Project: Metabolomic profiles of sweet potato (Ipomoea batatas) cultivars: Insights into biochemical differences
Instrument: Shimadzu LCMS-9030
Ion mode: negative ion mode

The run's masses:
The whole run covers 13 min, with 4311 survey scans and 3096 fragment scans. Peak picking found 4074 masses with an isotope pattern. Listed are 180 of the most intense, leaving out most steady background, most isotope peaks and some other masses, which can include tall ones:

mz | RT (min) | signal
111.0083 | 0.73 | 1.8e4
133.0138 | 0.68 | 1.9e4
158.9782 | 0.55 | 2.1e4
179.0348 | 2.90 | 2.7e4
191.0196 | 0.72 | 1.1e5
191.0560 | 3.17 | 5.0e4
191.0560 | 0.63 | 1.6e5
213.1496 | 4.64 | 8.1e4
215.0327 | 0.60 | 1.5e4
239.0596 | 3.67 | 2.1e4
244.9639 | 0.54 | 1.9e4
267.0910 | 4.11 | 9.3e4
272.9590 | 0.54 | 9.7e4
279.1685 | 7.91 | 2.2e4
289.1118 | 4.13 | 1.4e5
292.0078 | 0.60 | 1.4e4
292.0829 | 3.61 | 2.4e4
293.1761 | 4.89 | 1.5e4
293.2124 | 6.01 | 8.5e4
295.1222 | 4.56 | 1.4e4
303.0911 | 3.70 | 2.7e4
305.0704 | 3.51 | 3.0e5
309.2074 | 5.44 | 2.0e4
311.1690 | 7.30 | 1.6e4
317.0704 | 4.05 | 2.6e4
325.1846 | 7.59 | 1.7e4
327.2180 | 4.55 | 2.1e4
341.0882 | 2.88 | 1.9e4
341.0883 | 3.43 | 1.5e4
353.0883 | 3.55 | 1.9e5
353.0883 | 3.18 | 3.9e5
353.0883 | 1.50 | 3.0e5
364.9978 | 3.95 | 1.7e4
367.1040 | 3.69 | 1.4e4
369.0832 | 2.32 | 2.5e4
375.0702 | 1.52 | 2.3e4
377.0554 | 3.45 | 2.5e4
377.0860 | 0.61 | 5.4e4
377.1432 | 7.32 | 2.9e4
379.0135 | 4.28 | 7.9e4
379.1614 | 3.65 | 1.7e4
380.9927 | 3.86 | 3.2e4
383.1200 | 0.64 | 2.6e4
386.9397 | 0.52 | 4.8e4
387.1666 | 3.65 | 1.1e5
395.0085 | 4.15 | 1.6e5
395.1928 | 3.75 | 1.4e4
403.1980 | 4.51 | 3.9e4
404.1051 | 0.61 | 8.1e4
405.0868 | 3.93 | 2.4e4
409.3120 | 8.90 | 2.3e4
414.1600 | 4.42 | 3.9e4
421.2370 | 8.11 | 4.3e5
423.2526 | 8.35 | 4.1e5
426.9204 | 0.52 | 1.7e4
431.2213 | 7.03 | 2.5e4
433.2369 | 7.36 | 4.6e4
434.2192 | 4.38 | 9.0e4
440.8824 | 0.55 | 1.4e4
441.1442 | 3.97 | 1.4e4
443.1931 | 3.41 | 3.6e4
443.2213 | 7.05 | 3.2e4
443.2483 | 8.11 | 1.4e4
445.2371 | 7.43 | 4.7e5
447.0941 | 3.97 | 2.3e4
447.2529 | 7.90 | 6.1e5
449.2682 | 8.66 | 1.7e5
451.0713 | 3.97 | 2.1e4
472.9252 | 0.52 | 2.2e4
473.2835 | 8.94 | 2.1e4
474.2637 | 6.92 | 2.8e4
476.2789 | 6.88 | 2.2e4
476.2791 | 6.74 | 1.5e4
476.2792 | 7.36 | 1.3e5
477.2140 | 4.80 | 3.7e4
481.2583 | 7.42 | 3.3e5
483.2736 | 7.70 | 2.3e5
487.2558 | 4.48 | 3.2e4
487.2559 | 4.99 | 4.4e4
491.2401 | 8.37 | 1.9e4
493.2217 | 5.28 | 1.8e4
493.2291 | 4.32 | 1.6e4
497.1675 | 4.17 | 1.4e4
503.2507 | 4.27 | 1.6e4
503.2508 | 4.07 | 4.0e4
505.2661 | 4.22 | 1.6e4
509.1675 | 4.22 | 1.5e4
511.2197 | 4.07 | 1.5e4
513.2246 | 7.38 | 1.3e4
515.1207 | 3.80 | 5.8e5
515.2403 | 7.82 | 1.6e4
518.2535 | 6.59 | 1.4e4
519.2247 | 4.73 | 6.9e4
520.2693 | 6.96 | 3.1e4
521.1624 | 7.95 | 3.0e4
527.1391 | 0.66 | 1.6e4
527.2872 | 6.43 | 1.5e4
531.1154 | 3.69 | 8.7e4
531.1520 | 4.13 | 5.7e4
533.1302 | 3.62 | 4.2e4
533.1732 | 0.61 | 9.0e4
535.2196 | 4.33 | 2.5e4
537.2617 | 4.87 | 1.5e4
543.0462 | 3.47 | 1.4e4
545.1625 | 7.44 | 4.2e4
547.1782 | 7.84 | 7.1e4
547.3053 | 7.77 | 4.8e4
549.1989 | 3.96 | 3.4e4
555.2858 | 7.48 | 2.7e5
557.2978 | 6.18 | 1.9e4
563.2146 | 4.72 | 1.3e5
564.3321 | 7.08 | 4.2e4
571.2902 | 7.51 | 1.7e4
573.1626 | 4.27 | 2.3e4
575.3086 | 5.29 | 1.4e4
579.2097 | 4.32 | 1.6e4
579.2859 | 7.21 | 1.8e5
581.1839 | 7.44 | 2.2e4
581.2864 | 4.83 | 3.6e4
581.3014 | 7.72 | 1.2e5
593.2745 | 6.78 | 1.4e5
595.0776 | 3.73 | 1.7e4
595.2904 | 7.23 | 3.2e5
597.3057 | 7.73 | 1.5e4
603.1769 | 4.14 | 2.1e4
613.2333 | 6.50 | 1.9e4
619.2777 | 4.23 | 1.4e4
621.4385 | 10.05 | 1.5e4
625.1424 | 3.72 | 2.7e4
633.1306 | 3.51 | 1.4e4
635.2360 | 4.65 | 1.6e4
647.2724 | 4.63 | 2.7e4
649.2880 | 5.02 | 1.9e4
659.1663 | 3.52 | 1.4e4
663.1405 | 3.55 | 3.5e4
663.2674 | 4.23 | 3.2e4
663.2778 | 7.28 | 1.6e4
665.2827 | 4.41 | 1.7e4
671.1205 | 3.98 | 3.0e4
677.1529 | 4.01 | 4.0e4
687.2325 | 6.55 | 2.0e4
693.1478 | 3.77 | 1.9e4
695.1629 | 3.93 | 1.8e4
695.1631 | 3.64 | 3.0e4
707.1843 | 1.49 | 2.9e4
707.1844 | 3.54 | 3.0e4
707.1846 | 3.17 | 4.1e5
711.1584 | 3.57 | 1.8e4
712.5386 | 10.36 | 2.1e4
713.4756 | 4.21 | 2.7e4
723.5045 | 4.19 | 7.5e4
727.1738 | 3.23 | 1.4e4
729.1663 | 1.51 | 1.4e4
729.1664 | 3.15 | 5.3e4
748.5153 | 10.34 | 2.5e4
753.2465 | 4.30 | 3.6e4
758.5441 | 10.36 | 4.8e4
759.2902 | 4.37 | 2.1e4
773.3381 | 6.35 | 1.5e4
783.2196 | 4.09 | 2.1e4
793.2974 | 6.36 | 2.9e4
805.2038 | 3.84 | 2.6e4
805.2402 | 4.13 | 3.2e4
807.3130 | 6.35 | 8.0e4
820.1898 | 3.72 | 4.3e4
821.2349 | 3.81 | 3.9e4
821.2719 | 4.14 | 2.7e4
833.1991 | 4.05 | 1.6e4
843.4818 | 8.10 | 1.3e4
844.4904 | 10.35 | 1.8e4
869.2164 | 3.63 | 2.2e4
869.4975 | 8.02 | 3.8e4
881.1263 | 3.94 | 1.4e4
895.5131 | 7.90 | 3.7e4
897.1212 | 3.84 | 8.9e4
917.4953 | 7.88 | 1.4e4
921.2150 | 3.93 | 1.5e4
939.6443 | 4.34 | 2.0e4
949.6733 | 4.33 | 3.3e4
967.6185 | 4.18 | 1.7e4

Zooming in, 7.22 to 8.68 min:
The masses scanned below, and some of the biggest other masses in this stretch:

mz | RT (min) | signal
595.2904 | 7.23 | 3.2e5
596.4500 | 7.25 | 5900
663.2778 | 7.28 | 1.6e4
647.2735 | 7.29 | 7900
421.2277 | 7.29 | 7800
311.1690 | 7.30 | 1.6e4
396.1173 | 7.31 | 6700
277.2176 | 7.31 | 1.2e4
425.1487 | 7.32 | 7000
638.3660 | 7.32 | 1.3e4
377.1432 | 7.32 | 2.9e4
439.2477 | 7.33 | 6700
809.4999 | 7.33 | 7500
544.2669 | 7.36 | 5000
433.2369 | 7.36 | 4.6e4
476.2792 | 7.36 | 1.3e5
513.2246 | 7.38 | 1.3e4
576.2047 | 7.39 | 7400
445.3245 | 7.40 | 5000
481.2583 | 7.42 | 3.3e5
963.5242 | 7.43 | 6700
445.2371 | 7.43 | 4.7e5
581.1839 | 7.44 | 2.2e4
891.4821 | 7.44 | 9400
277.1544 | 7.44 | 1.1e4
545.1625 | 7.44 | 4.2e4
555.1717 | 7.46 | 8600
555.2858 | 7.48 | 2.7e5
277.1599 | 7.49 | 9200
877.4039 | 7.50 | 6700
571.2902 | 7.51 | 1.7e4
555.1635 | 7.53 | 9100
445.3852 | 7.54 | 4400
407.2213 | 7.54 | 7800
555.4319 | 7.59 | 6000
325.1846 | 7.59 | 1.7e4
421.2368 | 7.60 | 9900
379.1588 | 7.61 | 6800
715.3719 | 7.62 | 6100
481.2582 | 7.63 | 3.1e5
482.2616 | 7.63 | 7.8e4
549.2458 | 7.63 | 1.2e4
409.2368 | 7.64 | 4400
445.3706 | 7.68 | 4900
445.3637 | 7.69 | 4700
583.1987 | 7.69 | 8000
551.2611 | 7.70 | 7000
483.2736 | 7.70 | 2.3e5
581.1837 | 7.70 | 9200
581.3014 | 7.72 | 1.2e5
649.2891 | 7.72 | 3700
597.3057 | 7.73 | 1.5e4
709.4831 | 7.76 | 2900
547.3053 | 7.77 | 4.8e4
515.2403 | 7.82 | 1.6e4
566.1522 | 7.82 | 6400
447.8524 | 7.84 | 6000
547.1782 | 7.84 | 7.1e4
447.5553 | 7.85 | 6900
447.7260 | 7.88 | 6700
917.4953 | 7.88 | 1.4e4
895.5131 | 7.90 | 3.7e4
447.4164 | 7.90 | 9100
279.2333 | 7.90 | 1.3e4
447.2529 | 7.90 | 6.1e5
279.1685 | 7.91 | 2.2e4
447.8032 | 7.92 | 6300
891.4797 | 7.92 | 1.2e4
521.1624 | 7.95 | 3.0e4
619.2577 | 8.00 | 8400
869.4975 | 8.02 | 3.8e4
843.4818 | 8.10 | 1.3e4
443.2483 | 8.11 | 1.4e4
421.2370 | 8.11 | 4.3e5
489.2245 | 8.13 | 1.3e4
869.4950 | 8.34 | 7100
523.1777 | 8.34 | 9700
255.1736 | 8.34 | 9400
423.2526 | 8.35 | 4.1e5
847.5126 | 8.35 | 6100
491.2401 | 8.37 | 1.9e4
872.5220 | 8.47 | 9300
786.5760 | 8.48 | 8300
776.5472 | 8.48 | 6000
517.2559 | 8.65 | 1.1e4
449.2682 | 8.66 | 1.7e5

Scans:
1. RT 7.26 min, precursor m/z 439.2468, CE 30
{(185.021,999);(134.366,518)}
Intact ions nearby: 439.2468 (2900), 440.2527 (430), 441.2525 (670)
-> Tentative composition C20H40O8P-. This ion alone may not settle the call.
Peaks:
  m/z 185.021 C4H10O6P-

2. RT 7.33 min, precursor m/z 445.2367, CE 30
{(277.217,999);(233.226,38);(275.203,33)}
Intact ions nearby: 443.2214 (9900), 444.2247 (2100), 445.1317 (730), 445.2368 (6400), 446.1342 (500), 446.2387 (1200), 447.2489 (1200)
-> Composition C22H38O7P-; not identified further. This ion alone may not settle the call.
Peaks:
  m/z 277.217 C18H29O2-

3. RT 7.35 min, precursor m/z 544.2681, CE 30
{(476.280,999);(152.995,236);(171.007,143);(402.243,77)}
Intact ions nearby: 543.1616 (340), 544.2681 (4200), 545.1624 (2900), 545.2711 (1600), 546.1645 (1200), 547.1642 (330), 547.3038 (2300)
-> [M-H+HCOONa]- of C23H44NO7P; a weak lead is GP-NAE 18:2, CCCCCC=CCC=CCCCCCCCC(=O)NCCOP(=O)(O)OCC(O)CO or something close to it. This ion alone may not settle the call.
Peaks:
  m/z 402.243 C20H37NO5P-
  m/z 476.280 C23H43NO7P-

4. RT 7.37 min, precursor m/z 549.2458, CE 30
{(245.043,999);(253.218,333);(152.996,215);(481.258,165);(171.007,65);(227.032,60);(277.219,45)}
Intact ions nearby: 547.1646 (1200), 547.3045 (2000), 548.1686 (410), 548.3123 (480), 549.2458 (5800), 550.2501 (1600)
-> Likely the lipid LPA 18:1 (C21H41O7P, [M+CF3COO]-). This ion alone may not settle the call.
Peaks:
  m/z 277.219 C15H30FO3-

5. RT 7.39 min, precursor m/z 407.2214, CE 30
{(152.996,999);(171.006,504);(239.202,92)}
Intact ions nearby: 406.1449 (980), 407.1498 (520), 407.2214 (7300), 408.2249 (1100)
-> Likely the lipid LPA 16:1 (C19H37O7P, [M-H]-).
Peaks:
  m/z 152.996 C3H6O5P-
  m/z 171.006 C3H8O6P-
  m/z 239.202 C15H27O2-

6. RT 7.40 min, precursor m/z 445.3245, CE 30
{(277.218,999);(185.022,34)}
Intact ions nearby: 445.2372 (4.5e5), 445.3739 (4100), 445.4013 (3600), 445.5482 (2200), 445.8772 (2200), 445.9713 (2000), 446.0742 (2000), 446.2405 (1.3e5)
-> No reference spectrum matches. Ranked ion formulas (unconfirmed): C28H46O2P-, score 0.27. The spectrum may be mixed.

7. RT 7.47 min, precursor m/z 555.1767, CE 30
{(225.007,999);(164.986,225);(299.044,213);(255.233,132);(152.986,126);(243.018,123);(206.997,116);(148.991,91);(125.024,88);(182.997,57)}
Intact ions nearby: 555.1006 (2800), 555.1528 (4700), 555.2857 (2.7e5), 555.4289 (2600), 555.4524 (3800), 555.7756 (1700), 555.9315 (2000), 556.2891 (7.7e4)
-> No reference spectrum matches. Ranked ion formulas (unconfirmed): C22H35O14S-, score 0.13. The spectrum may be mixed.

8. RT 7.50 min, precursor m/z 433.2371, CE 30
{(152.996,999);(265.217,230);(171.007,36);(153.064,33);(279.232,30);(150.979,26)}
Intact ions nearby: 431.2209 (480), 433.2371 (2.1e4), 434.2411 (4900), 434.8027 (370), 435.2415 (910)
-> Likely the lipid LPA 18:2 (C21H39O7P, [M-H]-).
Peaks:
  m/z 152.996 C3H6O5P-
  m/z 265.217 C17H29O2-

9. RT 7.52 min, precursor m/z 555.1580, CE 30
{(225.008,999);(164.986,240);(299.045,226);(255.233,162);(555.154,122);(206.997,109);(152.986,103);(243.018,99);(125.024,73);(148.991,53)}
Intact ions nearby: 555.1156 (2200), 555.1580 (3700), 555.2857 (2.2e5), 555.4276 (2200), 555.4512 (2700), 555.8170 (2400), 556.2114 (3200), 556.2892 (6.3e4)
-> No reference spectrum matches. Ranked ion formulas (unconfirmed): C22H35O12S2-, score 0.92. Assuming C22H35O12S2-: assigned product ions: 299.045 C9H15O9S-, 255.233 C16H31O2-, 243.018 C6H11O8S-, 225.008 C6H9O7S-, 206.997 C6H7O6S-, 164.986 C4H5O5S-, 152.986 C3H5O5S-, 148.991 C4H5O4S-, 125.024 C6H5O3-. The spectrum may be mixed.

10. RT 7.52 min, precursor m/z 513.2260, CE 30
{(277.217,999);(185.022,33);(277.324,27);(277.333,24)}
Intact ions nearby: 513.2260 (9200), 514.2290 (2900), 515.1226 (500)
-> Elutes with scan 2, and the two masses fit one molecule, C22H39O7P, as [M-H]- there and [M-H+HCOONa]- here. That would make the ion C23H39NaO9P-.
Peaks:
  m/z 277.217 C18H29O2-

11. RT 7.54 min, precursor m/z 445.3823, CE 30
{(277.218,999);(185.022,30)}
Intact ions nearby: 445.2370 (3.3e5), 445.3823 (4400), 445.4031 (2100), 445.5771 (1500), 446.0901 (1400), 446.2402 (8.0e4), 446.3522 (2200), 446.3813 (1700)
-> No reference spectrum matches. Ranked ion formulas (unconfirmed): C28H49N2O2-, score 0.32. The spectrum may be mixed.

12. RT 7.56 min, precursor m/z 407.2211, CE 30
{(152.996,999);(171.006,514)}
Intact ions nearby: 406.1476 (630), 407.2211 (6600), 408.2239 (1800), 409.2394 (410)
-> Likely the lipid LPA 16:1 (C19H37O7P, [M-H]-).
Peaks:
  m/z 152.996 C3H6O5P-
  m/z 171.006 C3H8O6P-

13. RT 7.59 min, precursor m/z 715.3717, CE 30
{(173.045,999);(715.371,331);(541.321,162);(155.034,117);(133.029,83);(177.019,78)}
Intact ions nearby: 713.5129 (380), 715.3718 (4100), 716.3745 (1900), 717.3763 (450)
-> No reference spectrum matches. Ranked ion formulas (unconfirmed): C39H55O12-, score 0.77. The first would be C39H56O12 as [M-H]-. Assuming C39H55O12-: assigned ions: 177.019 C9H5O4-, 173.045 C7H9O5-, 155.034 C7H7O4-, 133.029 C8H5O2-.

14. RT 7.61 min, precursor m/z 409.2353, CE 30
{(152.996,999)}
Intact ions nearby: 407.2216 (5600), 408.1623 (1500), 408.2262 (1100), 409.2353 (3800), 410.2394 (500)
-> A weak lead: LPA 16:0, C19H39O7P, [M-H]-. This scan alone may not settle the call.
Peaks:
  m/z 152.996 C3H6O5P-

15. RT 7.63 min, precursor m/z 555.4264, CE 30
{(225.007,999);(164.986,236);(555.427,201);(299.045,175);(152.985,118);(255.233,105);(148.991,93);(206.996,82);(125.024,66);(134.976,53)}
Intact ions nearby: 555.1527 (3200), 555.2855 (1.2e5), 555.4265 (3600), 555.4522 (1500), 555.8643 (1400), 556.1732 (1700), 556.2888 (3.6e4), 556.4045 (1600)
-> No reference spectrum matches. Ranked ion formulas (unconfirmed): C26H60N4O6P-, score 0.68. Assuming C26H60N4O6P-: fragments: 255.233 C16H31O2-, 125.024 C6H5O3-. The spectrum may be mixed.

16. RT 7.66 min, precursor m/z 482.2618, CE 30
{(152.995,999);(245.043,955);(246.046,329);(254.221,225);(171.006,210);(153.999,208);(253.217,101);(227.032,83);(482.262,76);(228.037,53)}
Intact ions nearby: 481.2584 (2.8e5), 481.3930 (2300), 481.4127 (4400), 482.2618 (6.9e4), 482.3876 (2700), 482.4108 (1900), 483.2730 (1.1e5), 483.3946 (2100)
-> A weak lead: LPG 16:1, C22H43O9P, [M-H]-. The selected precursor is its M+1 isotope peak.

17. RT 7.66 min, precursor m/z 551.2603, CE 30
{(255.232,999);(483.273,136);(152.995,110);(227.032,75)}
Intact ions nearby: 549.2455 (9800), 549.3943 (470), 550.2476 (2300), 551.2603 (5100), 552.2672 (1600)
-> Likely the lipid LPG 16:0 (C22H45O9P, [M-H+HCOONa]-). This ion alone may not settle the call.
Peaks:
  m/z 255.232 C16H31O2-
  m/z 483.273 C22H44O9P-

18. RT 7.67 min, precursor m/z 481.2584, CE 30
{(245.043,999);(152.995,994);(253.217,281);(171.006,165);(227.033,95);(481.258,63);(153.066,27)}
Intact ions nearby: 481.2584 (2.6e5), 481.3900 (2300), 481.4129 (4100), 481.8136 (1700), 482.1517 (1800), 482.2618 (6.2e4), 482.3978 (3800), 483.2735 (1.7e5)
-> This mass peaks at the same time as that of scan 4, and the two masses fit one molecule, C21H41O7P, as [M+CF3COO]- there and [M+HCOO]- here. Without that clue: [M-H]- of LPG 16:1, C22H43O9P (rule-based lipid annotation).
Peaks:
  m/z 152.995 C3H6O5P-
  m/z 171.006 C3H8O6P-
  m/z 227.033 C6H12O7P-
  m/z 245.043 C6H14O8P-
  m/z 253.217 C16H29O2-
  m/z 481.258 precursor

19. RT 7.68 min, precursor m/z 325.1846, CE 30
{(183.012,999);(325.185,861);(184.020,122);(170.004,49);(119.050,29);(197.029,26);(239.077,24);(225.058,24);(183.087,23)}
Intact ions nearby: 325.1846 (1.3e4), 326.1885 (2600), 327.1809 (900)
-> [M-H]- of C18H30O3S; a weak lead is 4-dodecan-6-ylbenzenesulfonic acid, CCCCCCC(CCCCC)c1ccc(S(=O)(=O)O)cc1 or something close to it. Likely class: Benzene and substituted derivatives.
Peaks:
  m/z 183.012 C8H7O3S-
  m/z 184.020 C8H8O3S-•
  m/z 325.185 precursor

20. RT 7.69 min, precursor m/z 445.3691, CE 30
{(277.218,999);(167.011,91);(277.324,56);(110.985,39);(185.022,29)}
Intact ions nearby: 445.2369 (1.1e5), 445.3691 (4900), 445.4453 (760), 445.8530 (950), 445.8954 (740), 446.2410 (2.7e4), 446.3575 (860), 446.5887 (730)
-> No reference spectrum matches. Ranked ion formulas (unconfirmed): C29H49O3-, score 0.86. The first would be C29H50O3 as [M-H]-. The spectrum may be mixed.

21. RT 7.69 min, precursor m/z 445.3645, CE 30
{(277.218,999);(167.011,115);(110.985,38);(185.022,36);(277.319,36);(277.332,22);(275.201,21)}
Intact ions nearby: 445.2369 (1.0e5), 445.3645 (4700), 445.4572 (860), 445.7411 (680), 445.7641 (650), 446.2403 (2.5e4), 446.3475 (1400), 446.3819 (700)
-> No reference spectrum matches. Ranked ion formulas (unconfirmed): C24H49N2O5-, score 0.27. The spectrum may be mixed.

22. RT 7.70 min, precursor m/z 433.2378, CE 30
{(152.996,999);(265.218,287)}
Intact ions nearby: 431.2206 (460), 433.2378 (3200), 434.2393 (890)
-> Likely the lipid LPA 18:2 (C21H39O7P, [M-H]-).
Peaks:
  m/z 152.996 C3H6O5P-
  m/z 265.218 C17H29O2-

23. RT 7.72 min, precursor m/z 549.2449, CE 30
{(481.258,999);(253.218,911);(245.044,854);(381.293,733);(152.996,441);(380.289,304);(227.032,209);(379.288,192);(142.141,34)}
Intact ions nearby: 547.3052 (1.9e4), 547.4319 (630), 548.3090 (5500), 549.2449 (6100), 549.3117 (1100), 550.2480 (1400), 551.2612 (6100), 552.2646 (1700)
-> Tentative composition C23H41F3O9P-. Likely class: Glycerophospholipids. This ion alone may not settle the call.
Peaks:
  m/z 253.218 C16H29O2-

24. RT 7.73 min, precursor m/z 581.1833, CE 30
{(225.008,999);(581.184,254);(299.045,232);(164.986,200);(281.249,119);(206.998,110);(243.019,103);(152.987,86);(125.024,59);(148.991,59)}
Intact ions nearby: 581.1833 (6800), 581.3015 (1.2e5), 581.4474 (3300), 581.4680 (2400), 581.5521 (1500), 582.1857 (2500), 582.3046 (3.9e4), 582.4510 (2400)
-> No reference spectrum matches. Ranked ion formulas (unconfirmed): C26H35N2O9P2-, score 0.08. The spectrum may be mixed.

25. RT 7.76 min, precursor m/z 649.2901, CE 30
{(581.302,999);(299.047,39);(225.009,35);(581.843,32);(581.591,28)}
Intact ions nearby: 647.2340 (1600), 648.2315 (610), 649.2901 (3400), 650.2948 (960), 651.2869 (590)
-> A weak lead: SQMG 18:1, C27H50O11S, [M-H+HCOONa]-. This ion alone may not settle the call.
Peaks:
  m/z 581.302 C27H49O11S-

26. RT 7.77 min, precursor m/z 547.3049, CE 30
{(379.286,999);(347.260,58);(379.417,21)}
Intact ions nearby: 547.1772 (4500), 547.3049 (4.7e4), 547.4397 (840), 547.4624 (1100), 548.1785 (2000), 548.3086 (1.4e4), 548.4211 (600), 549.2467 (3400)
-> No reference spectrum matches. Formula: undetermined.

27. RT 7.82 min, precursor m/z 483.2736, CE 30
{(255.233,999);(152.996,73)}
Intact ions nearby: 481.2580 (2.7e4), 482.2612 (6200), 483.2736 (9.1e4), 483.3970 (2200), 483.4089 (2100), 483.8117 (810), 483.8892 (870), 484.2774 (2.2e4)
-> Elutes with scan 17, and together they fit one molecule, C22H45O9P, as [M-H+HCOONa]- there and [M-H]- here. A weak lead: LPG 16:0, C22H45O9P, [M-H]-.
Peaks:
  m/z 152.996 C3H6O5P-
  m/z 255.233 C16H31O2-

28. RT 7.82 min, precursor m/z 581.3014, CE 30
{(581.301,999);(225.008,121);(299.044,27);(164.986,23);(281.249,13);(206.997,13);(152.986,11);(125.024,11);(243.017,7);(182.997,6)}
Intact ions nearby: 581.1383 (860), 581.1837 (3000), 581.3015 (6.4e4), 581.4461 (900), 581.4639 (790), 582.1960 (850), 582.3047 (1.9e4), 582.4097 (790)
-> Elutes with scan 25, and together they fit one molecule, C27H50O11S, as [M-H+HCOONa]- there and [M-H]- here. A weak lead: SQMG 18:1, C27H50O11S, [M-H]-.
Peaks:
  m/z 125.024 C6H5O3-
  m/z 152.986 C3H5O5S-
  m/z 164.986 C4H5O5S-
  m/z 182.997 C4H7O6S-
  m/z 206.997 C6H7O6S-
  m/z 225.008 C6H9O7S-
  m/z 243.017 C6H11O8S-
  m/z 281.249 C18H33O2-
  m/z 299.044 C9H15O9S-
  m/z 581.301 precursor

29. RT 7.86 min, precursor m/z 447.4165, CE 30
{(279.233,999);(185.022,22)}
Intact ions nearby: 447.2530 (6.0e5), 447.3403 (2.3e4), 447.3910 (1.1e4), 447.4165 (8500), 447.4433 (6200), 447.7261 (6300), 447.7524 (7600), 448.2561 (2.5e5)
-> Likely multiply charged ion. This ion alone may not settle the call. The spectrum may be mixed.

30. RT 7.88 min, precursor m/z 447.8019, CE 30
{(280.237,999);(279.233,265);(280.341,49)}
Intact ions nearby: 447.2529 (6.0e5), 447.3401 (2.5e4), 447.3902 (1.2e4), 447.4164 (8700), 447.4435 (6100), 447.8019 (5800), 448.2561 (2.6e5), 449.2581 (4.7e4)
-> Likely multiply charged ion. This ion alone may not settle the call. The spectrum may be mixed.

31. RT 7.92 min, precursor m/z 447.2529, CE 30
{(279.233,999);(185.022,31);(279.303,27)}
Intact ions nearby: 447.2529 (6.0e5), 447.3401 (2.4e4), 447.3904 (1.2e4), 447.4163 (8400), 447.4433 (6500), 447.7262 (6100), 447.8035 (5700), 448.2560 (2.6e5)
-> [M-H]- of C22H41O7P; a weak lead is CCCCCC=CCC=CCCCCCCCC(=O)OCC(O)COP(=O)(O)OC or something close to it. Likely class: Glycerophospholipids.
Peaks:
  m/z 279.233 C18H31O2-

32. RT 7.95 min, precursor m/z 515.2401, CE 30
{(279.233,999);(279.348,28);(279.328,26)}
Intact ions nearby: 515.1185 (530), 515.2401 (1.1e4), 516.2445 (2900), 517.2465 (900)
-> Comes out with scan 31, and together they fit one molecule, C22H41O7P, as [M-H]- there and [M-H+HCOONa]- here. The ion is then C23H41NaO9P-.
Peaks:
  m/z 279.233 C18H31O2-

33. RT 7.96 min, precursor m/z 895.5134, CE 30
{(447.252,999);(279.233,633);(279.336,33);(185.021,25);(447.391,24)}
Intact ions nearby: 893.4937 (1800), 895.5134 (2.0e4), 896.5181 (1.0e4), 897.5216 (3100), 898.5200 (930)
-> Elutes with scan 31, and together they fit one molecule, C22H41O7P, as [M-H]- there and [2M-H]- here. The ion is then C44H81O14P2-.
Peaks:
  m/z 279.233 C18H31O2-

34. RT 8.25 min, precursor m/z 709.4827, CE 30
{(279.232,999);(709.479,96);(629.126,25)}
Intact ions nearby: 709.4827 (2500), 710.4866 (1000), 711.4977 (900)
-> [M-H]- of C40H71O8P; a weak lead is CCCCCC=CCC=CCCCCCCCC(=O)OCC(COP(=O)(O)OC)OC(=O)CCCCCCCC=CCC=CCCCCC or something close to it. Likely class: Glycerophospholipids. This scan alone may not settle the call.
Possible structures for C40H71O8P [M-H]- (probability):
  CCCCCC=CCC=CCCCCCCCC(=O)OCC(COP(=O)(O)OC)OC(=O)CCCCCCCC=CCC=CCCCCC, p=0.07
  CCCCC=CCC=CCCCCCCCC(=O)OCC(COP(=O)(O)OCC)OC(=O)CCCCCCCC=CCC=CCCCCC, p=0.05
  other, p=0.88
Peaks:
  m/z 279.232 C18H31O2-
  m/z 709.479 precursor

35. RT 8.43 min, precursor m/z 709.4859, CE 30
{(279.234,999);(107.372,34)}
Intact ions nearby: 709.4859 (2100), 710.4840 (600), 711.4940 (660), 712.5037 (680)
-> Composition C40H70O8P-; not identified further. This scan alone may not settle the call.

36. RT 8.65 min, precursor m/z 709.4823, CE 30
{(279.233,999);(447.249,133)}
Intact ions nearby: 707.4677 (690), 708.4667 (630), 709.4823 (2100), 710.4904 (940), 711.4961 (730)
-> C40H70O8P-; most likely C40H71O8P as [M-H]-. No structure assigned. Likely class: Glycerophospholipids.
Possible structures for C40H71O8P [M-H]- (probability):
  CCC=CCC=CCC=CCCCCCCCC(=O)OC(COC(=O)CCCCCCCC=CCCCCCCCC)COP(=O)(O)OC, p=0.25
  CCC=CCC=CCC=CCCCCCCCCCC(=O)OC(COC(=O)CCCCCCCC=CCCCCCC)COP(=O)(O)OC, p=0.07
  CCCCC=CCC=CCCCCCCCC(=O)OCC(COP(=O)(O)OCC)OC(=O)CCCCCCCC=CCC=CCCCCC, p=0.06
  CCCC=CCC=CCCCCCCCC(=O)OCC(COP(=O)(O)OCCC)OC(=O)CCCCCCCC=CCC=CCCCCC, p=0.04
  other, p=0.58
Peaks:
  m/z 279.233 C18H31O2-
  m/z 447.249 C22H40O7P-

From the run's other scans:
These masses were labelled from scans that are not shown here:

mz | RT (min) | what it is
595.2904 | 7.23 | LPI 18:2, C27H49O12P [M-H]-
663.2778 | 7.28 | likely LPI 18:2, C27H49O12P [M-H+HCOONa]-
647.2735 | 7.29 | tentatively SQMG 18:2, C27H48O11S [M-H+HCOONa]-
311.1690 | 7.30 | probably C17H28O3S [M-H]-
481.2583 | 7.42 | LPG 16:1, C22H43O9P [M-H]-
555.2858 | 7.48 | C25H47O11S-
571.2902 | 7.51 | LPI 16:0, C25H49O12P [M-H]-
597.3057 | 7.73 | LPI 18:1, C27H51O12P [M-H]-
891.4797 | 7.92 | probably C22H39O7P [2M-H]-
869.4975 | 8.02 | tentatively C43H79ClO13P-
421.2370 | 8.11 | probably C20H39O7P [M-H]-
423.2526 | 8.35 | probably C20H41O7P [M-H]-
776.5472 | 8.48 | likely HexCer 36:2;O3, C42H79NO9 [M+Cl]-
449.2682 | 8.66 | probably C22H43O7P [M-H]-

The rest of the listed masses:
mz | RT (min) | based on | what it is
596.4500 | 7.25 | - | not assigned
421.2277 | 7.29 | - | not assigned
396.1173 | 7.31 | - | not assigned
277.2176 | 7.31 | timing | probably an in-source fragment of the molecule that gives 513.2246 (C22H39O7P)
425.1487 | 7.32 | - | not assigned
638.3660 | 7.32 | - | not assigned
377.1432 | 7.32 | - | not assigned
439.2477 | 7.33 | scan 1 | tentatively C20H40O8P-
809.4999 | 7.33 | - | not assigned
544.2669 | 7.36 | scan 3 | tentatively GP-NAE 18:2 or an isomer, C23H44NO7P [M-H+HCOONa]-
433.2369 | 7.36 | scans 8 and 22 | likely LPA 18:2, C21H39O7P [M-H]-
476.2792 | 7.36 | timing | probably [M-H]- of the molecule that gives 544.2669 (tentatively GP-NAE 18:2 or an isomer)
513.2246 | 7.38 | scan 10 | probably C22H39O7P [M-H+HCOONa]-
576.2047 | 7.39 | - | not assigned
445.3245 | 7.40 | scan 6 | not assigned
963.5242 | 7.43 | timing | probably [2M-H]- of the molecule that gives 481.2583 (LPG 16:1)
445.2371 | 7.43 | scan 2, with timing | probably [M-H]- of the molecule that gives 513.2246 (C22H39O7P)
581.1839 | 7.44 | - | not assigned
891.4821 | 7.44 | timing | probably [2M-H]- of the molecule that gives 513.2246 (C22H39O7P)
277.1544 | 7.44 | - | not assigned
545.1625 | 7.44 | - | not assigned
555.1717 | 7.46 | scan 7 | not assigned
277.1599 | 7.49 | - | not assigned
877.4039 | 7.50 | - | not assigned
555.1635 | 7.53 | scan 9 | not assigned
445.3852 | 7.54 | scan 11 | not assigned
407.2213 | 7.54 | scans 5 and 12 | likely LPA 16:1, C19H37O7P [M-H]-
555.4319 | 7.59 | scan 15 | not assigned
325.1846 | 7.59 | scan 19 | tentatively 4-dodecan-6-ylbenzenesulfonic acid or an isomer, C18H30O3S [M-H]-, usually a lab contaminant
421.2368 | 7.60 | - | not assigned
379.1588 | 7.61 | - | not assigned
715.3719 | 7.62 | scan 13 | not assigned
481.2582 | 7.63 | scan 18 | LPG 16:1, C22H43O9P [M-H]-
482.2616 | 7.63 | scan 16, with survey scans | probably an isotope peak of 481.2582
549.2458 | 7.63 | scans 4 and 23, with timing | likely LPA 18:1, C21H41O7P [M+CF3COO]-, though it may just be [M-H+HCOONa]- of the molecule that gives 481.2582 (LPG 16:1)
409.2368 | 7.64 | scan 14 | tentatively LPA 16:0, C19H39O7P [M-H]-
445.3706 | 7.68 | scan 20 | not assigned
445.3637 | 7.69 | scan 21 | not assigned
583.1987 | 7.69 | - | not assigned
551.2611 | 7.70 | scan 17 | likely LPG 16:0, C22H45O9P [M-H+HCOONa]-
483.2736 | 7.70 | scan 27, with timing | probably [M-H]- of the molecule that gives 551.2611 (likely LPG 16:0)
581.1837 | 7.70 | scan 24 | not assigned
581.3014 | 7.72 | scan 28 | tentatively SQMG 18:1, C27H50O11S [M-H]-
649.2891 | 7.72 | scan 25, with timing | probably [M-H+HCOONa]- of the molecule that gives 581.3014 (tentatively SQMG 18:1)
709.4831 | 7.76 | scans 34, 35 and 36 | tentatively CCCCCC=CCC=CCCCCCCCC(=O)OCC(COP(=O)(O)OC)OC(=O)CCCCCCCC=CCC=CCCCCC or an isomer, C40H71O8P [M-H]-
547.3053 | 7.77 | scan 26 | not assigned
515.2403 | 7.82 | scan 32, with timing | probably [M-H+HCOONa]- of the molecule that gives 447.2529 (tentatively CCCCCC=CCC=CCCCCCCCC(=O)OCC(O)COP(=O)(O)OC or an isomer)
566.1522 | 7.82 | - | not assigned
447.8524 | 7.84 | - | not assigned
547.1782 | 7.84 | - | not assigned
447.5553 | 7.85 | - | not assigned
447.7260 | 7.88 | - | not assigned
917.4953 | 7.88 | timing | probably [2M+Na-2H]- of the molecule that gives 447.2529 (tentatively CCCCCC=CCC=CCCCCCCCC(=O)OCC(O)COP(=O)(O)OC or an isomer)
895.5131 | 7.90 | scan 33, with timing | probably [2M-H]- of the molecule that gives 447.2529 (tentatively CCCCCC=CCC=CCCCCCCCC(=O)OCC(O)COP(=O)(O)OC or an isomer)
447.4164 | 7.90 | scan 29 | probably a multiply charged ion
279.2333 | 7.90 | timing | probably an in-source fragment of the molecule that gives 447.2529 (tentatively CCCCCC=CCC=CCCCCCCCC(=O)OCC(O)COP(=O)(O)OC or an isomer)
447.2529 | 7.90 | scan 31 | tentatively CCCCCC=CCC=CCCCCCCCC(=O)OCC(O)COP(=O)(O)OC or an isomer, C22H41O7P [M-H]-
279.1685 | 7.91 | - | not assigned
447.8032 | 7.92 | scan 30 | probably a multiply charged ion
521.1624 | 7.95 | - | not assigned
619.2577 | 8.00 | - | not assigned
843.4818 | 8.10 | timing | probably [2M-H]- of the molecule that gives 421.2370 (C20H39O7P)
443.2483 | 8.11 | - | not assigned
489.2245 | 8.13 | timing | probably [M-H+HCOONa]- of the molecule that gives 421.2370 (C20H39O7P)
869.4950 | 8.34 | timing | probably [2M+Na-2H]- of the molecule that gives 423.2526 (C20H41O7P)
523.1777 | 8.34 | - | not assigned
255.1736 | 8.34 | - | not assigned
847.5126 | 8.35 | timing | probably [2M-H]- of the molecule that gives 423.2526 (C20H41O7P)
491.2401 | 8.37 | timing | probably [M-H+HCOONa]- of the molecule that gives 423.2526 (C20H41O7P)
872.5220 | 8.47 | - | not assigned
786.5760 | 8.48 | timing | probably [M+HCOO]- of the molecule that gives 776.5472 (likely HexCer 36:2;O3)
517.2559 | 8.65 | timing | probably [M-H+HCOONa]- of the molecule that gives 449.2682 (C22H43O7P)

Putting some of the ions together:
- At 7.36 min, 2 masses probably come from one molecule, tentatively GP-NAE 18:2 or an isomer (C23H44NO7P): 544.2669 [M-H+HCOONa]- and 476.2792 [M-H]-.
- At 7.38 min, 4 masses probably come from one molecule, C22H39O7P: 513.2246 [M-H+HCOONa]-, 445.2371 [M-H]-, 891.4821 [2M-H]- and 277.2176 fragment.
- At 7.42 min, 2 masses probably come from one molecule, LPG 16:1 (C22H43O9P): 481.2583 [M-H]- and 963.5242 [2M-H]-.
- At 7.70 min, 2 masses probably come from one molecule, likely LPG 16:0 (C22H45O9P): 551.2611 [M-H+HCOONa]- and 483.2736 [M-H]-.
- At 7.72 min, 2 masses probably come from one molecule, tentatively SQMG 18:1 (C27H50O11S): 581.3014 [M-H]- and 649.2891 [M-H+HCOONa]-.
- At 7.90 min, 5 masses probably come from one molecule, tentatively CCCCCC=CCC=CCCCCCCCC(=O)OCC(O)COP(=O)(O)OC or an isomer (C22H41O7P): 447.2529 [M-H]-, 515.2403 [M-H+HCOONa]-, 895.5131 [2M-H]-, 917.4953 [2M+Na-2H]- and 279.2333 fragment.
- At 8.11 min, 3 masses probably come from one molecule, C20H39O7P: 421.2370 [M-H]-, 489.2245 [M-H+HCOONa]- and 843.4818 [2M-H]-.
- At 8.35 min, 4 masses probably come from one molecule, C20H41O7P: 423.2526 [M-H]-, 491.2401 [M-H+HCOONa]-, 847.5126 [2M-H]- and 869.4950 [2M+Na-2H]-.
- At 8.48 min, 2 masses probably come from one molecule, likely HexCer 36:2;O3 (C42H79NO9): 776.5472 [M+Cl]- and 786.5760 [M+HCOO]-.
- At 8.66 min, 2 masses probably come from one molecule, C22H43O7P: 449.2682 [M-H]- and 517.2559 [M-H+HCOONa]-.